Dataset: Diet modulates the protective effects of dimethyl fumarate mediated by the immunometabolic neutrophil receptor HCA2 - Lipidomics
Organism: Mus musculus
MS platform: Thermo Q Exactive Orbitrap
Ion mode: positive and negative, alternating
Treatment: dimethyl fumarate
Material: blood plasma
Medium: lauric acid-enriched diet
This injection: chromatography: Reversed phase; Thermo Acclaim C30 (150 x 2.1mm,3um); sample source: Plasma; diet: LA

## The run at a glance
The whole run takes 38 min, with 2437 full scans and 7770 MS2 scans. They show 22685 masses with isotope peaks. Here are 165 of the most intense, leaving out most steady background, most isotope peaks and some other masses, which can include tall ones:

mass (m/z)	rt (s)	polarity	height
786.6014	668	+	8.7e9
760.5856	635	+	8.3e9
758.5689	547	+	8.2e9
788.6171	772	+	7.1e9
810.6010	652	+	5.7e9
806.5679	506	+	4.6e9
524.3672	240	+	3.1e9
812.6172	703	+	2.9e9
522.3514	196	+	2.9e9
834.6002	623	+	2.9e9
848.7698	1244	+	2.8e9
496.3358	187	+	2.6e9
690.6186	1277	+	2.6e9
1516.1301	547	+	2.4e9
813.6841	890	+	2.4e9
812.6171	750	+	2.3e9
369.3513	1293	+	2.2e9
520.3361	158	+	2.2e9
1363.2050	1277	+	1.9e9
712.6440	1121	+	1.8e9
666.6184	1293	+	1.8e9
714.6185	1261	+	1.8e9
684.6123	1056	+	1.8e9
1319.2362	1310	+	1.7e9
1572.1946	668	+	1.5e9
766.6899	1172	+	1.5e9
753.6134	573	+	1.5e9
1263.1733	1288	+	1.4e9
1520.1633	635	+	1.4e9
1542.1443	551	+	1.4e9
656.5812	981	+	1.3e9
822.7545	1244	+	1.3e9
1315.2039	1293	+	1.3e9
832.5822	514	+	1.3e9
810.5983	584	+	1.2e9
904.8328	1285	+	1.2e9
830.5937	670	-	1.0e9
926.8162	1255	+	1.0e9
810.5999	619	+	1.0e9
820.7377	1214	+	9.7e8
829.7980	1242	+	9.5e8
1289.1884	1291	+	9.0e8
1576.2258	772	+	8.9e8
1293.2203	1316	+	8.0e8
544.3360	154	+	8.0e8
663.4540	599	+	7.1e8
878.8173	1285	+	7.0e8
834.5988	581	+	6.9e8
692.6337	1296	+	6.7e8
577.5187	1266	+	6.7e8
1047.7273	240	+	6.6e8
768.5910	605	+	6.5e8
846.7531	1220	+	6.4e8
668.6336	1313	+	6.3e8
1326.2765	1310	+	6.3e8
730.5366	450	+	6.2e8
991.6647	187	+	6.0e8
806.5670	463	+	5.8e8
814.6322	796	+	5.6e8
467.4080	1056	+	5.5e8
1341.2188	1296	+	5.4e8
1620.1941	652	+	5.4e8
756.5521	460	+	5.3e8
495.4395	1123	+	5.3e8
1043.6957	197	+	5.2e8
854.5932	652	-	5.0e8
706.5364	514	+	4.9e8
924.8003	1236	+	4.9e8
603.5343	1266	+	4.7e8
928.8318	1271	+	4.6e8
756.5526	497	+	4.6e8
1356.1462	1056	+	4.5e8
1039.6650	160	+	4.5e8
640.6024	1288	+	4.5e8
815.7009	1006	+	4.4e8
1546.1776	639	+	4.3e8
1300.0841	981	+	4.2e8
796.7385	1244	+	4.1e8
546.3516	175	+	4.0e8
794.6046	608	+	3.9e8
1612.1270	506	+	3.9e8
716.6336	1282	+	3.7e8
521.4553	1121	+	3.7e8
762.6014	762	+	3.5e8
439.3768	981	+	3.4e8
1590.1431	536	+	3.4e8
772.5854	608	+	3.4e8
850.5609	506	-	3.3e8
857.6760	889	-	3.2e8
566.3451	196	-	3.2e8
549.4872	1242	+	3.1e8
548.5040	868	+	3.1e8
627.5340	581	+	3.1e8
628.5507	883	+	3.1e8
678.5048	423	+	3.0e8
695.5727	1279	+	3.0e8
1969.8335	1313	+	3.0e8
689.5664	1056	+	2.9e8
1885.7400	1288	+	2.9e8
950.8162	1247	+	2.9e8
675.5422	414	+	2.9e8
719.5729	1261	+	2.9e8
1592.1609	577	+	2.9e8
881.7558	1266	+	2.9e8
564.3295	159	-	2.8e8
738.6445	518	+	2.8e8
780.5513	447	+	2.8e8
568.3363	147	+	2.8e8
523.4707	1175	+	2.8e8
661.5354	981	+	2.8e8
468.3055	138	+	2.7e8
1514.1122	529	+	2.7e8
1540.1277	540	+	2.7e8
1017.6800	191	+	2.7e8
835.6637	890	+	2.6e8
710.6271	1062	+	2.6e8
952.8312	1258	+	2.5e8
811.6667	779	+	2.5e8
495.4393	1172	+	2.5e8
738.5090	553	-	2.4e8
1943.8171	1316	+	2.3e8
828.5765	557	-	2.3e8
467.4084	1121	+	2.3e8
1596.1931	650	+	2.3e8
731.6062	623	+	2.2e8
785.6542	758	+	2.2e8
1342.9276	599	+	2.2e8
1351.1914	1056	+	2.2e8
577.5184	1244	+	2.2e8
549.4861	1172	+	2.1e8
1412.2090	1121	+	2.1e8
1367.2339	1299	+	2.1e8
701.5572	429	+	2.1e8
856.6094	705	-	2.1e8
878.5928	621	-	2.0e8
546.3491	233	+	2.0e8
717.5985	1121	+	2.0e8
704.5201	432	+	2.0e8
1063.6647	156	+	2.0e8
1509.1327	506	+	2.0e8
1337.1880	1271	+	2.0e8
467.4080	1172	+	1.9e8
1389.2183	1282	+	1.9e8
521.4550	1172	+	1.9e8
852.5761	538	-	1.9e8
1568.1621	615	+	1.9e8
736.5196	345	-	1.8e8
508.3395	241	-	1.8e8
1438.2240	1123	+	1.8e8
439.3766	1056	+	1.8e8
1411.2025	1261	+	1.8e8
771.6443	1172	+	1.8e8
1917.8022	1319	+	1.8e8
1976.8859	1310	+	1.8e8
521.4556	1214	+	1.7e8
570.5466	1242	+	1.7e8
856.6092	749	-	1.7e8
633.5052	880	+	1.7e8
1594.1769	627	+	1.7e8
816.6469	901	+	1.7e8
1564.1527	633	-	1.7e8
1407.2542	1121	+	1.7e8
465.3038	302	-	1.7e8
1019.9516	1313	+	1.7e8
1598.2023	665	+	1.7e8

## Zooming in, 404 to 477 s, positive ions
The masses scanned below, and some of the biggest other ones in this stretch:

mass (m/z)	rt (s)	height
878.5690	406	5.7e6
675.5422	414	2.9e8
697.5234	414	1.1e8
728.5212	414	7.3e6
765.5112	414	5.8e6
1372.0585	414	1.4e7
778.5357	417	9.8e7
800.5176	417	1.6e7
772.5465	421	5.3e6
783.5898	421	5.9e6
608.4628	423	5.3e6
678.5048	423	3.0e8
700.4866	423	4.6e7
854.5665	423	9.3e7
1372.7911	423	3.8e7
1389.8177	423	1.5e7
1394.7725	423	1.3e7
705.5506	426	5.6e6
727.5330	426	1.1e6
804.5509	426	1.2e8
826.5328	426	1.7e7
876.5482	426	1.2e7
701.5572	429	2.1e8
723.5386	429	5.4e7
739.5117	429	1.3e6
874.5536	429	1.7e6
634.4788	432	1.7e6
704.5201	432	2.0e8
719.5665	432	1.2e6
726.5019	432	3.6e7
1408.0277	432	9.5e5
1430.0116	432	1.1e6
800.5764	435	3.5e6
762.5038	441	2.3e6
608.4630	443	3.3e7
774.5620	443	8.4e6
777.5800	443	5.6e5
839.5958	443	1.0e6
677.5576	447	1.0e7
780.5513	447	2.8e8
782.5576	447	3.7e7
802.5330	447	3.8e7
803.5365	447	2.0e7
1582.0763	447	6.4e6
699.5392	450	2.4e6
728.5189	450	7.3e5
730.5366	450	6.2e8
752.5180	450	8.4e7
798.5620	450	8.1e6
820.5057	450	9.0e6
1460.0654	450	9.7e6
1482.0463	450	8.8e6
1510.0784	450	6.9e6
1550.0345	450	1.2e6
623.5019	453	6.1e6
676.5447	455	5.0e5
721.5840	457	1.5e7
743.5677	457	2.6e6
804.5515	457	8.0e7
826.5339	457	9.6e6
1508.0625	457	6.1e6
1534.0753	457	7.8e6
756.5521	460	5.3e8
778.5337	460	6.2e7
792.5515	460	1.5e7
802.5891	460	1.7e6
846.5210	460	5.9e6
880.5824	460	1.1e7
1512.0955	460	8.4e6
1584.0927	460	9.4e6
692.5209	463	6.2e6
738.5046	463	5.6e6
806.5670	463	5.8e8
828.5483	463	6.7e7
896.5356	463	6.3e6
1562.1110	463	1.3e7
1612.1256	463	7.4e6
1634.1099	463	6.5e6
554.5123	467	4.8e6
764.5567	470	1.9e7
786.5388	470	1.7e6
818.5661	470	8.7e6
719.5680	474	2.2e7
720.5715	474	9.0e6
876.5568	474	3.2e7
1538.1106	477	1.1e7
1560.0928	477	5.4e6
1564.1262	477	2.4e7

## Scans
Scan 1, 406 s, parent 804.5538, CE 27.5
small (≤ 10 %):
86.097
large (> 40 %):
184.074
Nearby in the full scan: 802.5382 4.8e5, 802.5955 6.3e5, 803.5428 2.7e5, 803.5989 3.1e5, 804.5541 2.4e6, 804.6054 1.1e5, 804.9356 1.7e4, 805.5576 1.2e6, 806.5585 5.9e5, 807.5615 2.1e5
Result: Assigned ions: 184.074 C5H15NO4P+, 86.097 C5H12N+. Lipid PC 38:7 (C46H78NO8P, [M+H]+); chains and positions are not fixed. Confidence 1.00.

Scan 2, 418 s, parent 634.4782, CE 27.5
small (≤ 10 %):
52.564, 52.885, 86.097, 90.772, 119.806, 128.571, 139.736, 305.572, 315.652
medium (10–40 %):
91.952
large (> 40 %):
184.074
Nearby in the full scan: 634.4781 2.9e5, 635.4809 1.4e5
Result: Ion C34H69NO7P+, likely [M+H]+ of C34H68NO7P; structure open. Confidence 0.81.

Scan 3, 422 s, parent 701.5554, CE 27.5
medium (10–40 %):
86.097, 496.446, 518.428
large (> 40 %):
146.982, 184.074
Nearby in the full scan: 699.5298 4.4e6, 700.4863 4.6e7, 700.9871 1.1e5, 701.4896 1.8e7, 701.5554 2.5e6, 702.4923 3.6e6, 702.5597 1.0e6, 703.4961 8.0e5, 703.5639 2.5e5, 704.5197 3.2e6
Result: Lipid SM 34:2;O2 (C39H77N2O6P, [M+H]+); chains and positions are not fixed. Confidence 0.93.

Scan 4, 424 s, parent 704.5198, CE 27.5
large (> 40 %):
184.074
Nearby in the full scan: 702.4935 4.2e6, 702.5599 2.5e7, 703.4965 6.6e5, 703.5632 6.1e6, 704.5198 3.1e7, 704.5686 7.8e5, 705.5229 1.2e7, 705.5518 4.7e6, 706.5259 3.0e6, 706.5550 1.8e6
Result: Ion C38H75NO8P+, likely [M+H]+ of C38H74NO8P; structure open. Confidence 1.00. Likely class: Glycerophospholipids.

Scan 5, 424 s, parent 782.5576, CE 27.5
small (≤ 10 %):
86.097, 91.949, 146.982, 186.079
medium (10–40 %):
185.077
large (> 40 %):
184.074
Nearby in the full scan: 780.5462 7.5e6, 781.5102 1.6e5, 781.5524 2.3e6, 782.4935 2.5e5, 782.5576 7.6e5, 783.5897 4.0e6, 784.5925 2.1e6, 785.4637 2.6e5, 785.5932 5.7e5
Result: Probably PC 36:5, C44H78NO8P, as [M+H]+. The selected precursor is its M+2 isotope peak. Confidence 0.75.

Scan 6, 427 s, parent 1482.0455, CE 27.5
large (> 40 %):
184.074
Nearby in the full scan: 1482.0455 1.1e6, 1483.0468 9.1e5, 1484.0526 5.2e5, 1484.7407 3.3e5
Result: Probably PC 32:2, C40H76NO8P, as [2M+Na]+. This ion alone may not settle the call. Confidence 0.88.

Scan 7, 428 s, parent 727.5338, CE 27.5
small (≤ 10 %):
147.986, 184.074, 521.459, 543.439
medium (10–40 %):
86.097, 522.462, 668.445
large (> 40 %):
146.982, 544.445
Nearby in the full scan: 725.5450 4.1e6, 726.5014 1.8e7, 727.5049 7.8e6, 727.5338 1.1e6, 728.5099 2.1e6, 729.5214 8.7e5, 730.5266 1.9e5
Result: Probably SM 33:1;O3, C38H77N2O7P, as [M+Na]+. A better scan would help confirm this. Confidence 0.75. The spectrum may be mixed.

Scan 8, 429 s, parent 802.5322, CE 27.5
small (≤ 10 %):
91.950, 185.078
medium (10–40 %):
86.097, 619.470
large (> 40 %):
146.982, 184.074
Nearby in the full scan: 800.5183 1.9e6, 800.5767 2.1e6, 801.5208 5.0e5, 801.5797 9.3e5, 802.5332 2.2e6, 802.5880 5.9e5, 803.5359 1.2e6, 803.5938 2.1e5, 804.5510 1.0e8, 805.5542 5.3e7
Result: Tentative composition C44H78NNaO8P+. Confidence 0.87. Likely class: Glycerophospholipids.

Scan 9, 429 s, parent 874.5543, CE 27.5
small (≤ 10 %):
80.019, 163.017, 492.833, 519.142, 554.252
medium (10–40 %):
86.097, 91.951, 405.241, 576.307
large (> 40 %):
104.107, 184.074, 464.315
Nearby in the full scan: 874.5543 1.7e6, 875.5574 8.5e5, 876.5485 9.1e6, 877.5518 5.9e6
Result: Small ions: 104.107 C5H14NO+, 86.097 C5H12N+. Possible markers: 104.107 (choline).

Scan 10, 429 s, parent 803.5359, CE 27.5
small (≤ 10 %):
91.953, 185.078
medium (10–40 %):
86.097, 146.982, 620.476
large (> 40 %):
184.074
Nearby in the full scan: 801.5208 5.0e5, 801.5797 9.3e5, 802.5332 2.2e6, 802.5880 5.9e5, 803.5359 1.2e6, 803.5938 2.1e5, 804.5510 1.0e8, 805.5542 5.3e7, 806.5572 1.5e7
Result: Tentative composition C44H78NNaO8P+. Confidence 0.84. Likely class: Glycerophospholipids. The selected precursor is its M+1 isotope peak.

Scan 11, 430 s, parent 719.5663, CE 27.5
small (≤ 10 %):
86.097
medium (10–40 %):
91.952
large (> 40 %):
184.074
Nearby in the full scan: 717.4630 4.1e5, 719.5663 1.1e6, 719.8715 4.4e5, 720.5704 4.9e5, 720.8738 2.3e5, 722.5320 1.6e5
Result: Tentative composition C39H80N2O7P+.

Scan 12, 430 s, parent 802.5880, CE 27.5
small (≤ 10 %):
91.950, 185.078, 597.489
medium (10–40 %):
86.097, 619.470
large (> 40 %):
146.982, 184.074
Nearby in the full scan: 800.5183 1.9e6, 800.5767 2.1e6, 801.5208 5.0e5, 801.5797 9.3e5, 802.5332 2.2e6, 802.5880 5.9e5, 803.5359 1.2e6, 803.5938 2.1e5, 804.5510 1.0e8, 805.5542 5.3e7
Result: Tentatively the lipid PC 36:3;O (C44H82NO9P, [M+H]+). The selected precursor is its M+2 isotope peak. Confidence 0.51. The spectrum may be mixed.

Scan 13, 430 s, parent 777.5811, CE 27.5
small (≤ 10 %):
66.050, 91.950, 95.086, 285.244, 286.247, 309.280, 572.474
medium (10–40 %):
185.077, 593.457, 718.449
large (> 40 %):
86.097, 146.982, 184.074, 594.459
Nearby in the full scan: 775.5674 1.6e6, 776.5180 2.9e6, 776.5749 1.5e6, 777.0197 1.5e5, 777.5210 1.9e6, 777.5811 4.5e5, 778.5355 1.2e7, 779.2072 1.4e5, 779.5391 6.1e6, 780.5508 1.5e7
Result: Peaks explained: 309.280 C20H37O2+, 184.074 C5H15NO4P+, 86.097 C5H12N+. Tentatively the lipid SM 40:6;O2 (C45H81N2O6P, [M+H]+). The spectrum may be mixed.

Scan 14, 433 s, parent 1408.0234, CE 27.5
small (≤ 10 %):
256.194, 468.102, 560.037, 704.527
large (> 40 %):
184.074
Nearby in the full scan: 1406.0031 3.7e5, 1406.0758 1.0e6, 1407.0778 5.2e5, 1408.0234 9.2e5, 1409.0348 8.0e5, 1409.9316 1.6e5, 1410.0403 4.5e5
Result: Appears at about the same time as scan 4, and the two masses fit one molecule, C38H74NO8P, as [M+H]+ there and [2M+H]+ here. Probably PC 30:1, C38H74NO8P, as [2M+H]+. This ion alone may not settle the call. Confidence 0.85.

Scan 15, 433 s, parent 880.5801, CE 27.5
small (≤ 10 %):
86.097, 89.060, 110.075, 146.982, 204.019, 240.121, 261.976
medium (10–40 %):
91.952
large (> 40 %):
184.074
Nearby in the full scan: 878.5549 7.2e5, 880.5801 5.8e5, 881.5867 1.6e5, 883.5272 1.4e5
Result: Assigned ions: 261.976 C7H5NO8P+, 184.074 C5H15NO4P+, 86.097 C5H12N+. Tentative composition C52H83NO8P+. Confidence 0.88. Likely class: Glycerophospholipids.

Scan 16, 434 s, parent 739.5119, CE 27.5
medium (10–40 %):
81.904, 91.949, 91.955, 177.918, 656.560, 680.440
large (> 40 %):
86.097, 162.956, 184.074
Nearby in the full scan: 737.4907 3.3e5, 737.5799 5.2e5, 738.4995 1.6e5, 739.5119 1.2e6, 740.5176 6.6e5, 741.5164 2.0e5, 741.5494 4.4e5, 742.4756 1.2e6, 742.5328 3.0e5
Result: This mass peaks at the same time as that of scan 3, and the two masses fit one molecule, C39H77N2O6P, as [M+H]+ there and [M+K]+ here. Mass differences fit C3H9N to 680.440. Probably SM 34:2;O2, C39H77N2O6P, as [M+K]+. This ion alone may not settle the call. Confidence 0.87.

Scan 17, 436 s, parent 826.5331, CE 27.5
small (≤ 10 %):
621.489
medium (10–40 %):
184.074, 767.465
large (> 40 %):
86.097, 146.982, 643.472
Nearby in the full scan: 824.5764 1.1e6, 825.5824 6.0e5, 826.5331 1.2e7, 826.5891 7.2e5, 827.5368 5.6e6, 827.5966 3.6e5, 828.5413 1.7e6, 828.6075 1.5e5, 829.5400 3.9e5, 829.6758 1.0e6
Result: This mass peaks at the same time as that of scan 1, and the two masses fit one molecule, C46H78NO8P, as [M+H]+ there and [M+Na]+ here. The ion is then C46H78NNaO8P+.

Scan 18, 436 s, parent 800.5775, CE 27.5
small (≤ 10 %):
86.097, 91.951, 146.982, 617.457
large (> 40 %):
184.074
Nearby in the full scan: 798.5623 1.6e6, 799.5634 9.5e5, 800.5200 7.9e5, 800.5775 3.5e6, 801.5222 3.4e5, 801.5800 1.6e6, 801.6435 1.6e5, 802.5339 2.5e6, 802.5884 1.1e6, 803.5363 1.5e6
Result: Fragment formulas: 184.074 C5H15NO4P+, 86.097 C5H12N+. Tentatively the lipid PC 36:3;O (C44H82NO9P, [M+H]+). Confidence 0.63.

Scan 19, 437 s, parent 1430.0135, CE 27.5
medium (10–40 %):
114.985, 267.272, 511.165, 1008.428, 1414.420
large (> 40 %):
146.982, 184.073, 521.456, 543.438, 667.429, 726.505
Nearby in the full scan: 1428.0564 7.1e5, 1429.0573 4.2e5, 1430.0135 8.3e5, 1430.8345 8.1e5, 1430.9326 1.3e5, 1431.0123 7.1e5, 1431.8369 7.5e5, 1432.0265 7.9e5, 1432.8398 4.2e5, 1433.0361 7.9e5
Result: Elutes with scan 14, and the two masses fit one molecule, C38H74NO8P, as [2M+H]+ there and [2M+Na]+ here. That would make the ion C76H148N2NaO16P2+.

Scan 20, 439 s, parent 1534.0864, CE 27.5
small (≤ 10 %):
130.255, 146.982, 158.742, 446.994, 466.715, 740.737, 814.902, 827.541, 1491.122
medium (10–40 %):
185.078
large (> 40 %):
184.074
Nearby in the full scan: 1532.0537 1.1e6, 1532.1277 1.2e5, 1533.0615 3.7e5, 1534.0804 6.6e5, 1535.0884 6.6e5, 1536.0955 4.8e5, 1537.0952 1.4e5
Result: Probably PC 34:3, C42H78NO8P, as [2M+Na]+. This ion alone may not settle the call. Confidence 0.80.

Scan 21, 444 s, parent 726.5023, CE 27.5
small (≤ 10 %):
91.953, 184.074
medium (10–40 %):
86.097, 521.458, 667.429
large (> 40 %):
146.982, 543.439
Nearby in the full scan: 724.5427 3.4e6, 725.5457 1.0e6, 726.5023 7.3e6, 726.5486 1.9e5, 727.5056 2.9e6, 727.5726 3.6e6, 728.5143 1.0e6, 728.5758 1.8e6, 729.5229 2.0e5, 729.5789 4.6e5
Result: This mass peaks at the same time as that of scan 4, and the two masses fit one molecule, C38H74NO8P, as [M+H]+ there and [M+Na]+ here. Peaks explained: 667.429 C35H65NaO8P+, 146.982 C2H5NaO4P+, 86.097 C5H12N+. Lipid PC 30:1 (C38H74NO8P, [M+Na]+); chains and positions are not fixed. Confidence 0.97.

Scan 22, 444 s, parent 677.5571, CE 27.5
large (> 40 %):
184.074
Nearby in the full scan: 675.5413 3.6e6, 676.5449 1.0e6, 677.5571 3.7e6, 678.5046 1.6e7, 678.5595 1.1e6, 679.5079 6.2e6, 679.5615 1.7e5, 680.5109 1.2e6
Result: [M+H]+ of SM 32:0;O2, C37H77N2O6P (rule-based lipid annotation).

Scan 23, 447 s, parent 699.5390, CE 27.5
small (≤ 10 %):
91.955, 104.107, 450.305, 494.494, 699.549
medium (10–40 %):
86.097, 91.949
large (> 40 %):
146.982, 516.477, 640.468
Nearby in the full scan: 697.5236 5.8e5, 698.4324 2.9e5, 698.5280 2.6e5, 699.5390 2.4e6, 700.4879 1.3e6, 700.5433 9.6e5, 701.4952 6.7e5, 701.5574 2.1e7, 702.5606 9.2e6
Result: Comes out with scan 22, and the two masses fit one molecule, C37H77N2O6P, as [M+H]+ there and [M+Na]+ here. Lipid SM 32:0;O2 (C37H77N2O6P, [M+Na]+); chains and positions are not fixed. Confidence 0.95.

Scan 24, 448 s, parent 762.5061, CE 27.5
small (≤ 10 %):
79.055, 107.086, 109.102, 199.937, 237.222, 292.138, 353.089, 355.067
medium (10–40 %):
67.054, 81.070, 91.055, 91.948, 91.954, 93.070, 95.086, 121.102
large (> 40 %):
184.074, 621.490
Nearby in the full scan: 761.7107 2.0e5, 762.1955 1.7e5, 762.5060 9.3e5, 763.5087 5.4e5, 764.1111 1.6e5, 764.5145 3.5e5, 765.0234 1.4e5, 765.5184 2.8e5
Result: The ion is C43H73NO8P+. Confidence 0.91. Likely class: Glycerophospholipids.

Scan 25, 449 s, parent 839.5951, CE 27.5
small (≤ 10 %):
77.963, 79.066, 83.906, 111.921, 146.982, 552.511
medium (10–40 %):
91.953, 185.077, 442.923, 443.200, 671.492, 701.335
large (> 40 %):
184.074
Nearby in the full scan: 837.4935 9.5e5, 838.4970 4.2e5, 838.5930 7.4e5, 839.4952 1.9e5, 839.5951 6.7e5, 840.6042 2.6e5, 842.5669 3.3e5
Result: Tentative composition C46H84N2O9P+. This ion alone may not settle the call. Confidence 0.73.

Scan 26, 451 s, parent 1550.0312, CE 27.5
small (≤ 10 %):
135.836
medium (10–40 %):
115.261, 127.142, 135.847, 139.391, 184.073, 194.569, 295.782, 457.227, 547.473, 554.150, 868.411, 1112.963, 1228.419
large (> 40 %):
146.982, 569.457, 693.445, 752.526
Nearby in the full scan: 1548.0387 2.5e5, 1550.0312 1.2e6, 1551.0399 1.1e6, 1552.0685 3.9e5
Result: Tentative composition C86H148N2NaO16P2+. This ion alone may not settle the call. Much of the strong signal is not assigned to this ion.

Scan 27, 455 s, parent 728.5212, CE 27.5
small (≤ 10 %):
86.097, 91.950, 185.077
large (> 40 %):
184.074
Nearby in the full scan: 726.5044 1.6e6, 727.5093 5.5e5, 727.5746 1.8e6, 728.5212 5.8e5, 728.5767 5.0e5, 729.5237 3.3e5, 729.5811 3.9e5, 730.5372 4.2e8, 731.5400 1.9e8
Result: Fragment formulas: 184.074 C5H15NO4P+, 86.097 C5H12N+. Ion C40H75NO8P+, likely [M+H]+ of C40H74NO8P; structure open. Confidence 0.96.

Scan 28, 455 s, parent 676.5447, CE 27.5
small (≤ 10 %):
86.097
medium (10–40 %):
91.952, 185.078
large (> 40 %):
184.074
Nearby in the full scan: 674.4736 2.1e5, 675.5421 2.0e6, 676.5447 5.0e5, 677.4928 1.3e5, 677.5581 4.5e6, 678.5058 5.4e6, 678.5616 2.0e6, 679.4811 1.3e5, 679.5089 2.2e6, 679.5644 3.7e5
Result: Probably SM 32:1;O2, C37H75N2O6P, as [M+H]+. The selected precursor is its M+1 isotope peak. Confidence 0.81.

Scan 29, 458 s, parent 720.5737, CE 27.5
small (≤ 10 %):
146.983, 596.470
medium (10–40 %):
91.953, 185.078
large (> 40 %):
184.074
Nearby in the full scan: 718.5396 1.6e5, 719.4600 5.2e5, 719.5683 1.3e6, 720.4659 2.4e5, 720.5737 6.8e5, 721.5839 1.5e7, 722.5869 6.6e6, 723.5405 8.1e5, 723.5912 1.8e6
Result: Tentatively the lipid SM 34:1;O3 (C39H79N2O7P, [M+H]+). The selected precursor is its M+1 isotope peak. Confidence 0.67.

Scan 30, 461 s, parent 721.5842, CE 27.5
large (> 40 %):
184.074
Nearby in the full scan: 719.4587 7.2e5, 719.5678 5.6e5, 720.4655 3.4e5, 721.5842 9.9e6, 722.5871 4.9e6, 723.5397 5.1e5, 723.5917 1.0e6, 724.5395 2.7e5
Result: Probably SM 34:0;O3, C39H81N2O7P, as [M+H]+. A better scan would help confirm this. Confidence 0.78.

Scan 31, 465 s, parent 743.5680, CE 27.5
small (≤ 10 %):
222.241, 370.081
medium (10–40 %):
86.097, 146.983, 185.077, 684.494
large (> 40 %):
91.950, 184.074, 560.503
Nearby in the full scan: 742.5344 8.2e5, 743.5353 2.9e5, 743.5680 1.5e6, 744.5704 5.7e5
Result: Comes out with scan 30, and the two masses fit one molecule, C39H81N2O7P, as [M+H]+ there and [M+Na]+ here. Fragment formulas: 684.494 C36H72NNaO7P+, 146.983 C2H5NaO4P+, 86.097 C5H12N+. Lipid SM 34:0;O3 (C39H81N2O7P, [M+Na]+); chains and positions are not fixed. Confidence 0.93.

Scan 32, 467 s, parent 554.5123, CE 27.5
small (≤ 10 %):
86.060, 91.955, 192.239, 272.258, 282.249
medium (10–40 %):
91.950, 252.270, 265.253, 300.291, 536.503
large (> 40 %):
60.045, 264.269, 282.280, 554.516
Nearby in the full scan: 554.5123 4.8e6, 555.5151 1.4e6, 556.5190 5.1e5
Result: The ion is C34H68NO4+. Confidence 1.00.

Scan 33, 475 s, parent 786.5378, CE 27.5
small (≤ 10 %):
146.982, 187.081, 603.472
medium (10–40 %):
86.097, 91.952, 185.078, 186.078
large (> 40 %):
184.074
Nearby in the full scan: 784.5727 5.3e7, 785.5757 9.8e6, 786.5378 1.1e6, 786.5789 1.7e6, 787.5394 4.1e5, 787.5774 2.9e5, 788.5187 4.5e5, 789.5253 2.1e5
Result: The ion is C44H78NNaO7P+. Confidence 0.92. Likely class: Glycerophospholipids. This ion alone may not settle the call.

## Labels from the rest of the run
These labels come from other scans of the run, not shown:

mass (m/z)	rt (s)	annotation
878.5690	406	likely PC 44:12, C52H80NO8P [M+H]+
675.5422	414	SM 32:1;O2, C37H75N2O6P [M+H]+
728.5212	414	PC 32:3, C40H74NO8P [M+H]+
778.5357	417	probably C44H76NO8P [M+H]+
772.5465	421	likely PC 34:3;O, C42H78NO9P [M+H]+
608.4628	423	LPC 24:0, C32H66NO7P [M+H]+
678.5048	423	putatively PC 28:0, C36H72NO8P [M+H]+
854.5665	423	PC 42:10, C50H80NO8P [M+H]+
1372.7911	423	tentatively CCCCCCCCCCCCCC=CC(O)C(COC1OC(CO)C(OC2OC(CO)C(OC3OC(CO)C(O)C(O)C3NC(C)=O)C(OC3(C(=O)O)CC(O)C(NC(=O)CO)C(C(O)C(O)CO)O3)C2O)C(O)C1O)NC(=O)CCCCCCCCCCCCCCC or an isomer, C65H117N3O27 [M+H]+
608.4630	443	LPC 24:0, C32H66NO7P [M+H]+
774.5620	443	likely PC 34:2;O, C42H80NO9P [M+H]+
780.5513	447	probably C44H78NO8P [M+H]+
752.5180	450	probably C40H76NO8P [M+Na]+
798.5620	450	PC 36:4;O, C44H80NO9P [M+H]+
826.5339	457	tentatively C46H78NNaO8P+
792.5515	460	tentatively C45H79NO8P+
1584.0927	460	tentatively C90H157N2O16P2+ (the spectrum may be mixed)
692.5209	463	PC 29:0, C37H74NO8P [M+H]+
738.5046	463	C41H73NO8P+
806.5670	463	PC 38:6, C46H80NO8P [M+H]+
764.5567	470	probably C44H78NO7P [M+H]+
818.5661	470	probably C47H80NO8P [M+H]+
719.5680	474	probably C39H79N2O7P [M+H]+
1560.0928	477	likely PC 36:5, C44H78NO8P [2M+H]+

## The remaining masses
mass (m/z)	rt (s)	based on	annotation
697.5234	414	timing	probably [M+Na]+ of the molecule that gives 675.5422 (SM 32:1;O2)
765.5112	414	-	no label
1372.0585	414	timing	probably [2M+Na]+ of the molecule that gives 675.5422 (SM 32:1;O2)
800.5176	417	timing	probably [M+Na]+ of the molecule that gives 778.5357 (C44H76NO8P)
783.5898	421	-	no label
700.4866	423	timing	probably [M+Na]+ of the molecule that gives 678.5048 (putatively PC 28:0)
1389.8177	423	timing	probably [M+NH4]+ of the molecule that gives 1372.7911 (C65H117N3O27)
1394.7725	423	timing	probably [M+Na]+ of the molecule that gives 1372.7911 (C65H117N3O27)
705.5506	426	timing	probably [M+H]+ of the molecule that gives 727.5330 (likely SM 33:1;O3)
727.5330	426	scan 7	likely SM 33:1;O3, C38H77N2O7P [M+Na]+ (the spectrum may be mixed)
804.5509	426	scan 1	PC 38:7, C46H78NO8P [M+H]+
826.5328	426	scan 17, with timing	probably [M+Na]+ of the molecule that gives 804.5509 (PC 38:7)
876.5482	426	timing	probably [M+Na]+ of the molecule that gives 854.5665 (PC 42:10)
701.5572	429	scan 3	SM 34:2;O2, C39H77N2O6P [M+H]+
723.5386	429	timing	probably [M+Na]+ of the molecule that gives 701.5572 (SM 34:2;O2)
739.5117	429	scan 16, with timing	probably [M+K]+ of the molecule that gives 701.5572 (SM 34:2;O2)
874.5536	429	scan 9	no label
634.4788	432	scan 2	probably C34H68NO7P [M+H]+
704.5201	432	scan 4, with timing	probably [M+H]+ of the molecule that gives 726.5019 (PC 30:1)
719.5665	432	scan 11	tentatively C39H80N2O7P+
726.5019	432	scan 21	PC 30:1, C38H74NO8P [M+Na]+
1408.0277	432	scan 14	likely PC 30:1, C38H74NO8P [2M+H]+
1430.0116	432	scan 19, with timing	probably [2M+Na]+ of the molecule that gives 726.5019 (PC 30:1)
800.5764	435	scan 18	tentatively PC 36:3;O, C44H82NO9P [M+H]+
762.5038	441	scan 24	C43H73NO8P+
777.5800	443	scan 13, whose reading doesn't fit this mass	no label
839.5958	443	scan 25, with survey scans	probably an isotope peak of 838.5921, and not the ion that its scan alone suggests
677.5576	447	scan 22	SM 32:0;O2, C37H77N2O6P [M+H]+
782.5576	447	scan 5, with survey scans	probably an isotope peak of 780.5513
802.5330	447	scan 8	tentatively C44H78NNaO8P+
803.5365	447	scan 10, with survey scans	probably an isotope peak of 802.5330
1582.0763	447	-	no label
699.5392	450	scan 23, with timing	probably [M+Na]+ of the molecule that gives 677.5576 (SM 32:0;O2)
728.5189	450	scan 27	probably C40H74NO8P [M+H]+
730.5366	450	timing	probably [M+H]+ of the molecule that gives 1482.0463 (likely PC 32:2)
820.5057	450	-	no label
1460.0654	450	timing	probably [2M+H]+ of the molecule that gives 1482.0463 (likely PC 32:2)
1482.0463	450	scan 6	likely PC 32:2, C40H76NO8P [2M+Na]+
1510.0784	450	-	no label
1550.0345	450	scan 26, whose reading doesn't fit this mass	no label
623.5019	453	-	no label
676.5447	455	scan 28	perhaps an isotope peak of C37H76N2O6P+
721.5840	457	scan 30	likely SM 34:0;O3, C39H81N2O7P [M+H]+
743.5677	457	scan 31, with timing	probably [M+Na]+ of the molecule that gives 721.5840 (likely SM 34:0;O3)
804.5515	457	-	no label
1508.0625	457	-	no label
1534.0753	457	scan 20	likely PC 34:3, C42H78NO8P [2M+Na]+
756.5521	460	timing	probably [M+H]+ of the molecule that gives 1534.0753 (likely PC 34:3)
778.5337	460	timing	probably [M+Na]+ of the molecule that gives 1534.0753 (likely PC 34:3)
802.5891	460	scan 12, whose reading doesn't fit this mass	no label
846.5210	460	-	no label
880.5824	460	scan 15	tentatively C52H83NO8P+
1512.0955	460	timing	probably [2M+H]+ of the molecule that gives 1534.0753 (likely PC 34:3)
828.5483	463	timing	probably [M+Na]+ of the molecule that gives 806.5670 (PC 38:6)
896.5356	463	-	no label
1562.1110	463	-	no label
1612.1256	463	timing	probably [2M+H]+ of the molecule that gives 806.5670 (PC 38:6)
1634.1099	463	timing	probably [2M+Na]+ of the molecule that gives 806.5670 (PC 38:6)
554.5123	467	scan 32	C34H68NO4+
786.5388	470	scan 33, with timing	probably [M+Na]+ of the molecule that gives 764.5567 (C44H78NO7P)
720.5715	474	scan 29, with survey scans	probably an isotope peak of 719.5680
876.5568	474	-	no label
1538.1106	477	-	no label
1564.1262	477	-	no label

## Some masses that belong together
- At 414 s, 3 masses probably come from one molecule, SM 32:1;O2 (C37H75N2O6P): 675.5422 [M+H]+, 697.5234 [M+Na]+ and 1372.0585 [2M+Na]+.
- At 417 s, 2 masses probably come from one molecule, C44H76NO8P: 778.5357 [M+H]+ and 800.5176 [M+Na]+.
- At 423 s, 2 masses probably come from one molecule, putatively PC 28:0 (C36H72NO8P): 678.5048 [M+H]+ and 700.4866 [M+Na]+.
- At 423 s, 2 masses probably come from one molecule, PC 42:10 (C50H80NO8P): 854.5665 [M+H]+ and 876.5482 [M+Na]+.
- At 423 s, 3 masses probably come from one molecule, tentatively CCCCCCCCCCCCCC=CC(O)C(COC1OC(CO)C(OC2OC(CO)C(OC3OC(CO)C(O)C(O)C3NC(C)=O)C(OC3(C(=O)O)CC(O)C(NC(=O)CO)C(C(O)C(O)CO)O3)C2O)C(O)C1O)NC(=O)CCCCCCCCCCCCCCC or an isomer (C65H117N3O27): 1372.7911 [M+H]+, 1394.7725 [M+Na]+ and 1389.8177 [M+NH4]+.
- At 426 s, 2 masses probably come from one molecule, PC 38:7 (C46H78NO8P): 804.5509 [M+H]+ and 826.5328 [M+Na]+.
- At 426 s, 2 masses probably come from one molecule, likely SM 33:1;O3 (C38H77N2O7P): 727.5330 [M+Na]+ and 705.5506 [M+H]+.
- At 429 s, 3 masses probably come from one molecule, SM 34:2;O2 (C39H77N2O6P): 701.5572 [M+H]+, 723.5386 [M+Na]+ and 739.5117 [M+K]+.
- At 432 s, 3 masses probably come from one molecule, PC 30:1 (C38H74NO8P): 726.5019 [M+Na]+, 704.5201 [M+H]+ and 1430.0116 [2M+Na]+.
- At 447 s, 2 masses probably come from one molecule, SM 32:0;O2 (C37H77N2O6P): 677.5576 [M+H]+ and 699.5392 [M+Na]+.
- At 450 s, 3 masses probably come from one molecule, likely PC 32:2 (C40H76NO8P): 1482.0463 [2M+Na]+, 730.5366 [M+H]+ and 1460.0654 [2M+H]+.
- At 457 s, 2 masses probably come from one molecule, likely SM 34:0;O3 (C39H81N2O7P): 721.5840 [M+H]+ and 743.5677 [M+Na]+.
- At 457 s, 4 masses probably come from one molecule, likely PC 34:3 (C42H78NO8P): 1534.0753 [2M+Na]+, 756.5521 [M+H]+, 778.5337 [M+Na]+ and 1512.0955 [2M+H]+.
- At 463 s, 4 masses probably come from one molecule, PC 38:6 (C46H80NO8P): 806.5670 [M+H]+, 828.5483 [M+Na]+, 1612.1256 [2M+H]+ and 1634.1099 [2M+Na]+.
- At 470 s, 2 masses probably come from one molecule, C44H78NO7P: 764.5567 [M+H]+ and 786.5388 [M+Na]+.